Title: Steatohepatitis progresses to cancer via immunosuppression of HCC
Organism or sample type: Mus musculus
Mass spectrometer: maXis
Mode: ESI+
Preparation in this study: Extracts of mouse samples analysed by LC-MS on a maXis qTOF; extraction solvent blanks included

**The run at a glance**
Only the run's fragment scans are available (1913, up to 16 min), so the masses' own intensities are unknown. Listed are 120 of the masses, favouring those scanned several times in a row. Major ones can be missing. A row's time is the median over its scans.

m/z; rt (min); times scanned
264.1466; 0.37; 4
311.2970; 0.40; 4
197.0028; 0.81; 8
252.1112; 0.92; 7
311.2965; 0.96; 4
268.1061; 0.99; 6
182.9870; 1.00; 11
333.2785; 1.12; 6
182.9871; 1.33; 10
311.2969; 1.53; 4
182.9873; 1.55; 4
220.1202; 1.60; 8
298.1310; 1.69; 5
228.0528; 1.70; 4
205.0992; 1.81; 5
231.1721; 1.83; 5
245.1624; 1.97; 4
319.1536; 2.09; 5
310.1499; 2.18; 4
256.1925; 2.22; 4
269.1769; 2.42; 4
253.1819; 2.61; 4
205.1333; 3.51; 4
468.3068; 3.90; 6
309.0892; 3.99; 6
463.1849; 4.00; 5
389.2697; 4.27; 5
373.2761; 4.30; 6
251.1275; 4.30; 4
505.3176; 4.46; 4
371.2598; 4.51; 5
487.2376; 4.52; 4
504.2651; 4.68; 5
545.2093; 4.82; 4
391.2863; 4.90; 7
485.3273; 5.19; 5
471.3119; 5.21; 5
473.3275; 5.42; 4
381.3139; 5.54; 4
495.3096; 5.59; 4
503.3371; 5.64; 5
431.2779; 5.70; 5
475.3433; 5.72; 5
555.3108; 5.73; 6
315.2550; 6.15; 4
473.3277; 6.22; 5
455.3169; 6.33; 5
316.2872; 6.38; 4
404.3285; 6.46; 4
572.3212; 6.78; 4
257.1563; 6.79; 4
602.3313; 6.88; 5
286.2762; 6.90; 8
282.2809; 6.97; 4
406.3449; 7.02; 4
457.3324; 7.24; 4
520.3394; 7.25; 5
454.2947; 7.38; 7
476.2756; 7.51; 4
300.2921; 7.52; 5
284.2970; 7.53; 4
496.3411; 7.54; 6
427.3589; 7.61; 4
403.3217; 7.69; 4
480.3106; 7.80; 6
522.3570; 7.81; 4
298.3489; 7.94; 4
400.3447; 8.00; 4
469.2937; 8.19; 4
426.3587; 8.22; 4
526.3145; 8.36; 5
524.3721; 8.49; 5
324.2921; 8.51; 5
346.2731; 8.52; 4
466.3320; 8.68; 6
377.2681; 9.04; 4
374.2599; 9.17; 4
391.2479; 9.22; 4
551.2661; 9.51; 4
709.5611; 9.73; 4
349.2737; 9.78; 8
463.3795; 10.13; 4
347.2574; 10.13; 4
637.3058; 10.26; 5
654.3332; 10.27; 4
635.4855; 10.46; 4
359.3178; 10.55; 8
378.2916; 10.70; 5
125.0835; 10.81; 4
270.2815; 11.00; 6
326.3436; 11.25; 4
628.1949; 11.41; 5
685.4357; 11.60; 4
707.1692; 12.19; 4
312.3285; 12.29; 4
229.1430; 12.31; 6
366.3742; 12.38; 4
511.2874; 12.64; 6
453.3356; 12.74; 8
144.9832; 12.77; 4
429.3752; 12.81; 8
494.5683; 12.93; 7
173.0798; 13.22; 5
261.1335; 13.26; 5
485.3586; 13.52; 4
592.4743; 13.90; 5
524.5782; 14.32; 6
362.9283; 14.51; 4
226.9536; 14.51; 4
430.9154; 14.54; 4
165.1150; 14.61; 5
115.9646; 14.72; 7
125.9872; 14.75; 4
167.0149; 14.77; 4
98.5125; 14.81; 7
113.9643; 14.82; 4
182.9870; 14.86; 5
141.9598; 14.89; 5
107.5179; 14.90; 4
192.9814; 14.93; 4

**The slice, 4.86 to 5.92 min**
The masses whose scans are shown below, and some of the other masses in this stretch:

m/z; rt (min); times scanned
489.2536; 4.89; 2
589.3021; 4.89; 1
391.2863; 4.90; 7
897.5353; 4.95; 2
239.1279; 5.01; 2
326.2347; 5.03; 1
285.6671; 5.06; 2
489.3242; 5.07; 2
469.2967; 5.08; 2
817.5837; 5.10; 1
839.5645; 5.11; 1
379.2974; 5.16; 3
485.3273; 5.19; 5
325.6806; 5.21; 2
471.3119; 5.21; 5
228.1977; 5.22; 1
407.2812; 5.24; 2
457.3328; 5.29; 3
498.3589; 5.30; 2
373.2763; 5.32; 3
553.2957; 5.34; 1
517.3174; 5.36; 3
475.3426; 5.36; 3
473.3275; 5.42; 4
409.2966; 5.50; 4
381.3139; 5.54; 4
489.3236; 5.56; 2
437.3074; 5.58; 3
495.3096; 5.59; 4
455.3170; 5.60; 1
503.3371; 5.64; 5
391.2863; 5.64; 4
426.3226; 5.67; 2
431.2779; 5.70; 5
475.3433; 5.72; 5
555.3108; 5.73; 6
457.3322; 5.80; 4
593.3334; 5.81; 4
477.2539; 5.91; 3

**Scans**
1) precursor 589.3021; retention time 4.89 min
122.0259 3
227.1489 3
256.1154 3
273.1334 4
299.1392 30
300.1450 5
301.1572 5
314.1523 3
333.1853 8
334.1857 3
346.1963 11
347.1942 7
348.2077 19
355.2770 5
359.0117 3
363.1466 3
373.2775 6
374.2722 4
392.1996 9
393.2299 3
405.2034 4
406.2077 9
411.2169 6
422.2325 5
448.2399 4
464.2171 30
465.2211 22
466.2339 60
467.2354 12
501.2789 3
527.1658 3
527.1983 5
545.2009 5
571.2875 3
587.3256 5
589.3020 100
Ion C33H41N4O6+, likely [M+H]+ of C33H40N4O6; structure open. Confidence 0.92. Class: Tetrapyrroles and derivatives.
Candidates for C33H40N4O6 [M+H]+, with the chance of each:
  CC=C1C(=CC2=NC(=Cc3[nH]c(CC4NC(=O)C(CC)=C4C)c(C)c3CCC(=O)O)C(CCC(=O)O)=C2C)NC(=O)C1C (in silico) 0.12
  something else 0.88
Peak assignments:
  227.1489 C10H19N4O2+
  256.1154 C12H18NO5+
  299.1392 C17H19N2O3+
  333.1853 C23H25O2+
  346.1963 C15H28N3O6+
  348.2077 C22H26N3O+
  355.2770 C23H35N2O+
  363.1466 C20H19N4O3+
  465.2211 C30H29N2O3+
  501.2789 C31H37N2O4+ loss of C2H4N2O2
  571.2875 C33H39N4O5+ loss of H2O
  589.3020 C33H41N4O6+ precursor

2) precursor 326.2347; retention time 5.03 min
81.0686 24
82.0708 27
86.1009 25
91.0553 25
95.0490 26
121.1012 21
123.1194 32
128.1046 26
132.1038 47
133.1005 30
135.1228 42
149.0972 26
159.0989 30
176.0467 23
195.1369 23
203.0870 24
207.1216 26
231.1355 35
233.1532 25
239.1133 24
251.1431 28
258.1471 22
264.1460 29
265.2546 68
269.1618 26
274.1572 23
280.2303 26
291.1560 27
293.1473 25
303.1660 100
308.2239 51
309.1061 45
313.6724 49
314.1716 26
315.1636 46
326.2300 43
Best ion formula, uncertain: C18H32NO4+. This scan alone may not settle the call. Some main peaks are unassigned, so the spectrum may be mixed.

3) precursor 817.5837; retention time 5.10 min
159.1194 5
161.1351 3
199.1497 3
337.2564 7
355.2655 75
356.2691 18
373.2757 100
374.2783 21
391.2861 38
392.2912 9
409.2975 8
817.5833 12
Ion formula C48H81O10+; adduct and structure open. Confidence 1.00. Class: Steroids and steroid derivatives.
Peak assignments:
  337.2564 C17H37O6+
  355.2655 C24H35O2+
  373.2757 C24H37O3+
  391.2861 C24H39O4+
  409.2975 C24H41O5+
  817.5833 C48H81O10+ precursor

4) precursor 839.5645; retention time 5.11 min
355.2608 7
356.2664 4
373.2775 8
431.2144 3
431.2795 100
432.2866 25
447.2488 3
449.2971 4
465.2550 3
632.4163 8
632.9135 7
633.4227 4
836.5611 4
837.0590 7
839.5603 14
Ion formula C48H80NaO10+; adduct and structure open. Confidence 1.00. Class: Steroids and steroid derivatives.

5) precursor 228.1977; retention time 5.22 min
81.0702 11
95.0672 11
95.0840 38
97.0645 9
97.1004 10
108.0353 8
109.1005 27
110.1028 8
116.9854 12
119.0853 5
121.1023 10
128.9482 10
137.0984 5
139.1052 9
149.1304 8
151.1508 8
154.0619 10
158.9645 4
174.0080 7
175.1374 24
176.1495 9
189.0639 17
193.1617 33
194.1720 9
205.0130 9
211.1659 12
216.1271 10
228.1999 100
Neutral losses: H2O + NH3 to 193.1617. Fragments with one fitting formula: 81.0702 C6H9+.

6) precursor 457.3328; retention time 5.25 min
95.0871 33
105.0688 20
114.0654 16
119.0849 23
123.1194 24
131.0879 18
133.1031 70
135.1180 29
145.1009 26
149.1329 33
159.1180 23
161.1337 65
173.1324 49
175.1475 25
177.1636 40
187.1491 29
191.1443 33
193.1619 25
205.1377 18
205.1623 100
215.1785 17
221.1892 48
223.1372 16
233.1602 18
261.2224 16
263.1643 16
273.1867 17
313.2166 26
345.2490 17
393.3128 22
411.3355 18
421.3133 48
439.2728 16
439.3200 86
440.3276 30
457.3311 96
Ion C29H45O4+, likely [M+H]+ of C29H44O4; structure open. Confidence 0.71.
Peak assignments:
  95.0871 C7H11+
  105.0688 C8H9+
  119.0849 C9H11+
  135.1180 C10H15+
  145.1009 C11H13+
  149.1329 C11H17+
  159.1180 C12H15+
  161.1337 C12H17+
  173.1324 C13H17+
  175.1475 C13H19+
  177.1636 C13H21+
  187.1491 C14H19+
  191.1443 C13H19O+
  215.1785 C16H23+
  221.1892 C15H25O+
  261.2224 C18H29O+ loss of C11H16O3
  263.1643 C16H23O3+ loss of C13H22O
  273.1867 C18H25O2+ loss of C11H20O2
  313.2166 C21H29O2+ loss of C8H16O2
  393.3128 C28H41O+ loss of CH2O2 + H2O
  421.3133 C29H41O2+ loss of 2 H2O
  439.3200 C29H43O3+ loss of H2O
  457.3311 C29H45O4+ precursor

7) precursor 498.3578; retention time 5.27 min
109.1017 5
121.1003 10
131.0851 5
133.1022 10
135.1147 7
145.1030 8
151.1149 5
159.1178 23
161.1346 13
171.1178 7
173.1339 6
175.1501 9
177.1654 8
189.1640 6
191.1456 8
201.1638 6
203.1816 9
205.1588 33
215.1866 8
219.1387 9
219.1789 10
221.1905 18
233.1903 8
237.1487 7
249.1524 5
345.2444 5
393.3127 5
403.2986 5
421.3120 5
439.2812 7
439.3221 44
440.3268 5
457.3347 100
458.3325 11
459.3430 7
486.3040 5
Ion formula C31H48NO4+; adduct and structure open. Another ion of the same compound would help confirm this. Confidence 0.95.
Peak assignments:
  109.1017 C8H13+
  121.1003 C9H13+
  131.0851 C10H11+
  133.1022 C10H13+
  159.1178 C12H15+
  171.1178 C13H15+
  173.1339 C13H17+
  177.1654 C13H21+
  189.1640 C14H21+
  201.1638 C15H21+
  205.1588 C14H21O+
  219.1387 C14H19O2+
  221.1905 C15H25O+
  233.1903 C16H25O+
  237.1487 C14H21O3+
  345.2444 C22H33O3+ loss of C9H15NO
  393.3127 C28H41O+ loss of C3H7NO3
  403.2986 C29H39O+
  421.3120 C29H41O2+ loss of C2H7NO2
  439.2812 C28H39O4+ loss of C3H9N
  439.3221 C29H43O3+ loss of C2H5NO
  457.3347 C29H45O4+ loss of C2H3N
  459.3430 C29H47O4+ loss of C2HN

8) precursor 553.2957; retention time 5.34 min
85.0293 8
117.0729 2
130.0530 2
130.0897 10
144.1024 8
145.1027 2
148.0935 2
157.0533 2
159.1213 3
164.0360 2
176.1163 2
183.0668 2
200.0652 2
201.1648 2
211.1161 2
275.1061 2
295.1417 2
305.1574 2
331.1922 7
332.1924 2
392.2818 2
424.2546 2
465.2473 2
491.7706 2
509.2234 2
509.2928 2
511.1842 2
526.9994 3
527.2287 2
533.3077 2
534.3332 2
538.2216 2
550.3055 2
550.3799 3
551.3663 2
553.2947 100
Neutral losses: C5H7NO3 to 424.2546. Fragments with one fitting formula: 85.0293 C4H5O2+.

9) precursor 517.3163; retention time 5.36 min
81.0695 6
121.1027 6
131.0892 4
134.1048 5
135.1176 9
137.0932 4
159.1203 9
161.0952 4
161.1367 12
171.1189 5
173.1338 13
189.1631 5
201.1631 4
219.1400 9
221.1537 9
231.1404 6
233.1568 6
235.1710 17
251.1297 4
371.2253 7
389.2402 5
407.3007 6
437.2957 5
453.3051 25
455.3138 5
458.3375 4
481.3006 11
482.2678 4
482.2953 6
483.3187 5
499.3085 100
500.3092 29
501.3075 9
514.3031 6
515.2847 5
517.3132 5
Ion C30H45O7+, likely [M+H]+ of C30H44O7; structure open. Confidence 0.94.
Peak assignments:
  81.0695 C6H9+
  121.1027 C9H13+
  135.1176 C10H15+
  161.0952 C11H13O+
  173.1338 C13H17+
  189.1631 C14H21+
  201.1631 C15H21+
  219.1400 C14H19O2+
  221.1537 C14H21O2+
  235.1710 C15H23O2+
  251.1297 C14H19O4+
  371.2253 C23H31O4+ loss of C7H14O3
  455.3138 C29H43O4+ loss of CH2O3
  499.3085 C30H43O6+ loss of H2O
  517.3132 C30H45O7+ precursor

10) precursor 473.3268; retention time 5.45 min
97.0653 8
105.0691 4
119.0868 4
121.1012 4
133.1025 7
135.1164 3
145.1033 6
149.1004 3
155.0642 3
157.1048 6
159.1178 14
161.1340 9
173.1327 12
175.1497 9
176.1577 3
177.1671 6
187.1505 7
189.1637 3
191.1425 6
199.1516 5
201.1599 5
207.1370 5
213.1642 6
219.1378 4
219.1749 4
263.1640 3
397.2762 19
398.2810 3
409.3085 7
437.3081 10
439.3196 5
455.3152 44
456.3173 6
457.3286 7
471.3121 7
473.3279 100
Ion formula C29H45O5+; adduct and structure open. Confidence 1.00.
Peak assignments:
  97.0653 C6H9O+
  105.0691 C8H9+
  119.0868 C9H11+
  121.1012 C9H13+
  133.1025 C10H13+
  135.1164 C10H15+
  159.1178 C12H15+
  161.1340 C12H17+
  173.1327 C13H17+
  175.1497 C13H19+
  189.1637 C14H21+
  191.1425 C13H19O+
  207.1370 C13H19O2+
  213.1642 C16H21+
  219.1378 C14H19O2+
  219.1749 C15H23O+
  263.1640 C16H23O3+
  397.2762 C26H37O3+ loss of C3H8O2
  409.3085 C28H41O2+ loss of CH2O2 + H2O
  437.3081 C29H41O3+ loss of 2 H2O
  455.3152 C29H43O4+ loss of H2O
  473.3279 C29H45O5+ precursor

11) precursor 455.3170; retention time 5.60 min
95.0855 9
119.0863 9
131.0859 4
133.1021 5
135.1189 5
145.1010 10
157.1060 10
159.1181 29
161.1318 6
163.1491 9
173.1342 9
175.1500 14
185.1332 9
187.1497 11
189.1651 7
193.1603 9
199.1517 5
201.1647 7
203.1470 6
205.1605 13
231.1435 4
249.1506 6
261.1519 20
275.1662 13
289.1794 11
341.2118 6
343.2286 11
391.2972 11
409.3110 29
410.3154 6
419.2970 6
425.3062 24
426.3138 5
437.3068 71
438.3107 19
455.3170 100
Ion formula C29H43O4+; adduct and structure open. Confidence 1.00.
Peak assignments:
  95.0855 C7H11+
  119.0863 C9H11+
  131.0859 C10H11+
  133.1021 C10H13+
  145.1010 C11H13+
  159.1181 C12H15+
  161.1318 C12H17+
  163.1491 C12H19+
  185.1332 C14H17+
  187.1497 C14H19+
  189.1651 C14H21+
  193.1603 C13H21O+
  201.1647 C15H21+
  205.1605 C14H21O+
  249.1506 C15H21O3+
  275.1662 C17H23O3+ loss of C12H20O
  289.1794 C18H25O3+ loss of C11H18O
  341.2118 C22H29O3+ loss of C7H14O
  343.2286 C22H31O3+ loss of C7H12O
  391.2972 C28H39O+ loss of CH2O2 + H2O
  409.3110 C28H41O2+ loss of CH2O2
  419.2970 C29H39O2+ loss of 2 H2O
  425.3062 C28H41O3+ loss of CH2O
  437.3068 C29H41O3+ loss of H2O
  455.3170 C29H43O4+ precursor

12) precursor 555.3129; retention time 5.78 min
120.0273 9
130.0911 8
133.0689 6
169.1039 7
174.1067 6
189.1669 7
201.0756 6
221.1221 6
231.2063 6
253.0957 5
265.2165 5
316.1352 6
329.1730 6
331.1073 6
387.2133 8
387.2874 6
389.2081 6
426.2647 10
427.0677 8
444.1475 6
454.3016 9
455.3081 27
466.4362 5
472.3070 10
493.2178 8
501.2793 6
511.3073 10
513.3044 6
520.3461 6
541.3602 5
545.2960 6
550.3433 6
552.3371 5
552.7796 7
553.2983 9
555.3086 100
Neutral losses: C2H2O to 513.3044, 3 H2O to 501.2793, C12H20O10 to 231.2063.

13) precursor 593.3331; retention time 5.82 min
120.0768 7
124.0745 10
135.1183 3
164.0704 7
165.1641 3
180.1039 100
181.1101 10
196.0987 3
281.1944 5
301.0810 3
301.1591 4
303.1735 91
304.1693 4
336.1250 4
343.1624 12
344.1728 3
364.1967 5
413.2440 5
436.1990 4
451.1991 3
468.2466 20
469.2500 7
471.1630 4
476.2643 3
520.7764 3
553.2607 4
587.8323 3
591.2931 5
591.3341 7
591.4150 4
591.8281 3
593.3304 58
Ion C33H45N4O6+, likely [M+H]+ of C33H44N4O6; structure open. Confidence 0.94. Class: Tetrapyrroles and derivatives.
Candidates for C33H44N4O6 [M+H]+, with the chance of each:
  Urobilinogen, CCC1=C(C)C(Cc2[nH]c(Cc3[nH]c(CC4NC(=O)C(C)=C4CC)c(C)c3CCC(=O)O)c(CCC(=O)O)c2C)NC1=O 0.47
  CCC1=C(C)C(Cc2[nH]c(Cc3[nH]c(CC4NC(=O)C(CC)=C4C)c(C)c3CCC(=O)O)c(CCC(=O)O)c2C)NC1=O 0.14
  something else 0.39
Peak assignments:
  120.0768 C3H10N3O2+
  124.0745 C7H10NO+
  164.0704 C9H10NO2+
  303.1735 C22H23O+
  468.2466 C26H34N3O5+ loss of C7H11NO
  593.3304 C33H45N4O6+ precursor

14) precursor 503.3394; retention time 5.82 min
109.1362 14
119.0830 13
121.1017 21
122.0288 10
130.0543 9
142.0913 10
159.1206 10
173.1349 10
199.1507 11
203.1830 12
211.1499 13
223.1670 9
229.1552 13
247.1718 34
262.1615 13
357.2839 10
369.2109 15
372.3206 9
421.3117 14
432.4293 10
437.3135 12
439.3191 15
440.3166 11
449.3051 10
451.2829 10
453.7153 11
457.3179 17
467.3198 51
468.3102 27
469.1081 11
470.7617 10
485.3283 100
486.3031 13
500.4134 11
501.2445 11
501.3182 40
Best ion formula, uncertain: C30H47O6+.

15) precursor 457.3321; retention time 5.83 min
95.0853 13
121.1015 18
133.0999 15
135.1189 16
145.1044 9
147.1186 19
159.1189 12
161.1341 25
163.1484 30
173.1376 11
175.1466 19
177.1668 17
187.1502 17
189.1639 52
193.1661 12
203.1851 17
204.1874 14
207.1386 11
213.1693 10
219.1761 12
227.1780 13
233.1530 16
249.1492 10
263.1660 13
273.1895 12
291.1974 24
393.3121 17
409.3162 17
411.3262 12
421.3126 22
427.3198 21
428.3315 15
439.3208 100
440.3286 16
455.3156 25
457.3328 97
Ion formula C29H45O4+; adduct and structure open. Confidence 0.95.
Candidates for C29H44O4 [M+H]+, with the chance of each:
  30-Norhederagenin, C=C1CCC2(C(=O)O)CCC3(C)C(=CCC4C5(C)CCC(O)C(C)(CO)C5CCC43C)C2C1 0.41
  something else 0.59
Peak assignments:
  95.0853 C7H11+
  121.1015 C9H13+
  133.0999 C10H13+
  163.1484 C12H19+
  175.1466 C13H19+
  189.1639 C14H21+
  207.1386 C13H19O2+
  219.1761 C15H23O+
  227.1780 C17H23+
  233.1530 C15H21O2+
  249.1492 C15H21O3+
  263.1660 C16H23O3+ loss of C13H22O
  291.1974 C18H27O3+ loss of C11H18O
  393.3121 C28H41O+ loss of CH2O2 + H2O
  411.3262 C28H43O2+ loss of CH2O2
  421.3126 C29H41O2+ loss of 2 H2O
  427.3198 C28H43O3+ loss of CH2O
  439.3208 C29H43O3+ loss of H2O
  457.3328 C29H45O4+ precursor

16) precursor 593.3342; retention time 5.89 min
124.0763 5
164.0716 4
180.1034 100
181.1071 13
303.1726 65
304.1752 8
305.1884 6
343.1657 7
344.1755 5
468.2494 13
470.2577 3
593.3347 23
Tentatively Urobilinogen, CCC1=C(C)C(Cc2[nH]c(Cc3[nH]c(CC4NC(=O)C(C)=C4CC)c(C)c3CCC(=O)O)c(CCC(=O)O)c2C)NC1=O (C33H44N4O6, [M+H]+). Confidence 0.64. Class: Tetrapyrroles and derivatives.
Candidates for C33H44N4O6 [M+H]+, with the chance of each:
  Urobilinogen, CCC1=C(C)C(Cc2[nH]c(Cc3[nH]c(CC4NC(=O)C(C)=C4CC)c(C)c3CCC(=O)O)c(CCC(=O)O)c2C)NC1=O 0.64
  CCC1=C(C)C(Cc2[nH]c(Cc3[nH]c(CC4NC(=O)C(CC)=C4C)c(C)c3CCC(=O)O)c(CCC(=O)O)c2C)NC1=O 0.06
  something else 0.30
Peak assignments:
  124.0763 C7H10NO+
  164.0716 C9H10NO2+
  180.1034 C10H14NO2+
  344.1755 C22H22N3O+
  593.3347 C33H45N4O6+ precursor

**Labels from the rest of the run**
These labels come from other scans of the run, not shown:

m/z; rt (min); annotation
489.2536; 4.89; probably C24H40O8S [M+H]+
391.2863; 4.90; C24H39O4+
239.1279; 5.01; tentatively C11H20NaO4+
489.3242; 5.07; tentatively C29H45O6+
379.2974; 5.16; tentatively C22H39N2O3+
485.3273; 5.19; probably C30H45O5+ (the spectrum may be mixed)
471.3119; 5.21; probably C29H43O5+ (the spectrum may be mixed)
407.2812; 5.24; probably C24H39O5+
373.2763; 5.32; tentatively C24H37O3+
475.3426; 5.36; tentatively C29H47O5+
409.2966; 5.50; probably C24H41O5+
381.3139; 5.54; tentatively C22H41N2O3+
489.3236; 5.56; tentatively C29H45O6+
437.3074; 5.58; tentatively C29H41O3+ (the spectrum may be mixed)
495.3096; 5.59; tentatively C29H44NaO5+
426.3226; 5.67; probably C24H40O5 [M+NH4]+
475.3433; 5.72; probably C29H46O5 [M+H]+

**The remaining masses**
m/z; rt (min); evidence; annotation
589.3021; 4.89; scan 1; probably C33H40N4O6 [M+H]+
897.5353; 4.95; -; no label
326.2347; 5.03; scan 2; tentatively C18H32NO4+ (the spectrum may be mixed)
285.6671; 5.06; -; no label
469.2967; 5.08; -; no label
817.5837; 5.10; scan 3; C48H81O10+
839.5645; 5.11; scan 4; C48H80NaO10+
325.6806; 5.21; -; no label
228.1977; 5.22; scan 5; no label
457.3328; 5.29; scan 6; probably C29H44O4 [M+H]+
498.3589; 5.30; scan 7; probably C31H48NO4+
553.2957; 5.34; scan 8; no label
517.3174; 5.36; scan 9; probably C30H44O7 [M+H]+
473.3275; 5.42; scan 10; C29H45O5+
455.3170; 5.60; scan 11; C29H43O4+
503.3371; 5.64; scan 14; tentatively C30H47O6+
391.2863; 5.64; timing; probably [M+H-H2O]+ of the molecule that gives 426.3226 (C24H40O5)
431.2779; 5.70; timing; probably [M+Na]+ of the molecule that gives 426.3226 (C24H40O5)
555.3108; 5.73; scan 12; no label
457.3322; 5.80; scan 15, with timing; probably [M+H-H2O]+ of the molecule that gives 475.3433 (C29H46O5)
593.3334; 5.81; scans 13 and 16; tentatively Urobilinogen, C33H44N4O6 [M+H]+
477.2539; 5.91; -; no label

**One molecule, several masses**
- At 5.67 min, 3 masses probably come from one molecule, C24H40O5: 426.3226 [M+NH4]+, 431.2779 [M+Na]+ and 391.2863 [M+H-H2O]+.
- At 5.72 min, 2 masses probably come from one molecule, C29H46O5: 475.3433 [M+H]+ and 457.3322 [M+H-H2O]+.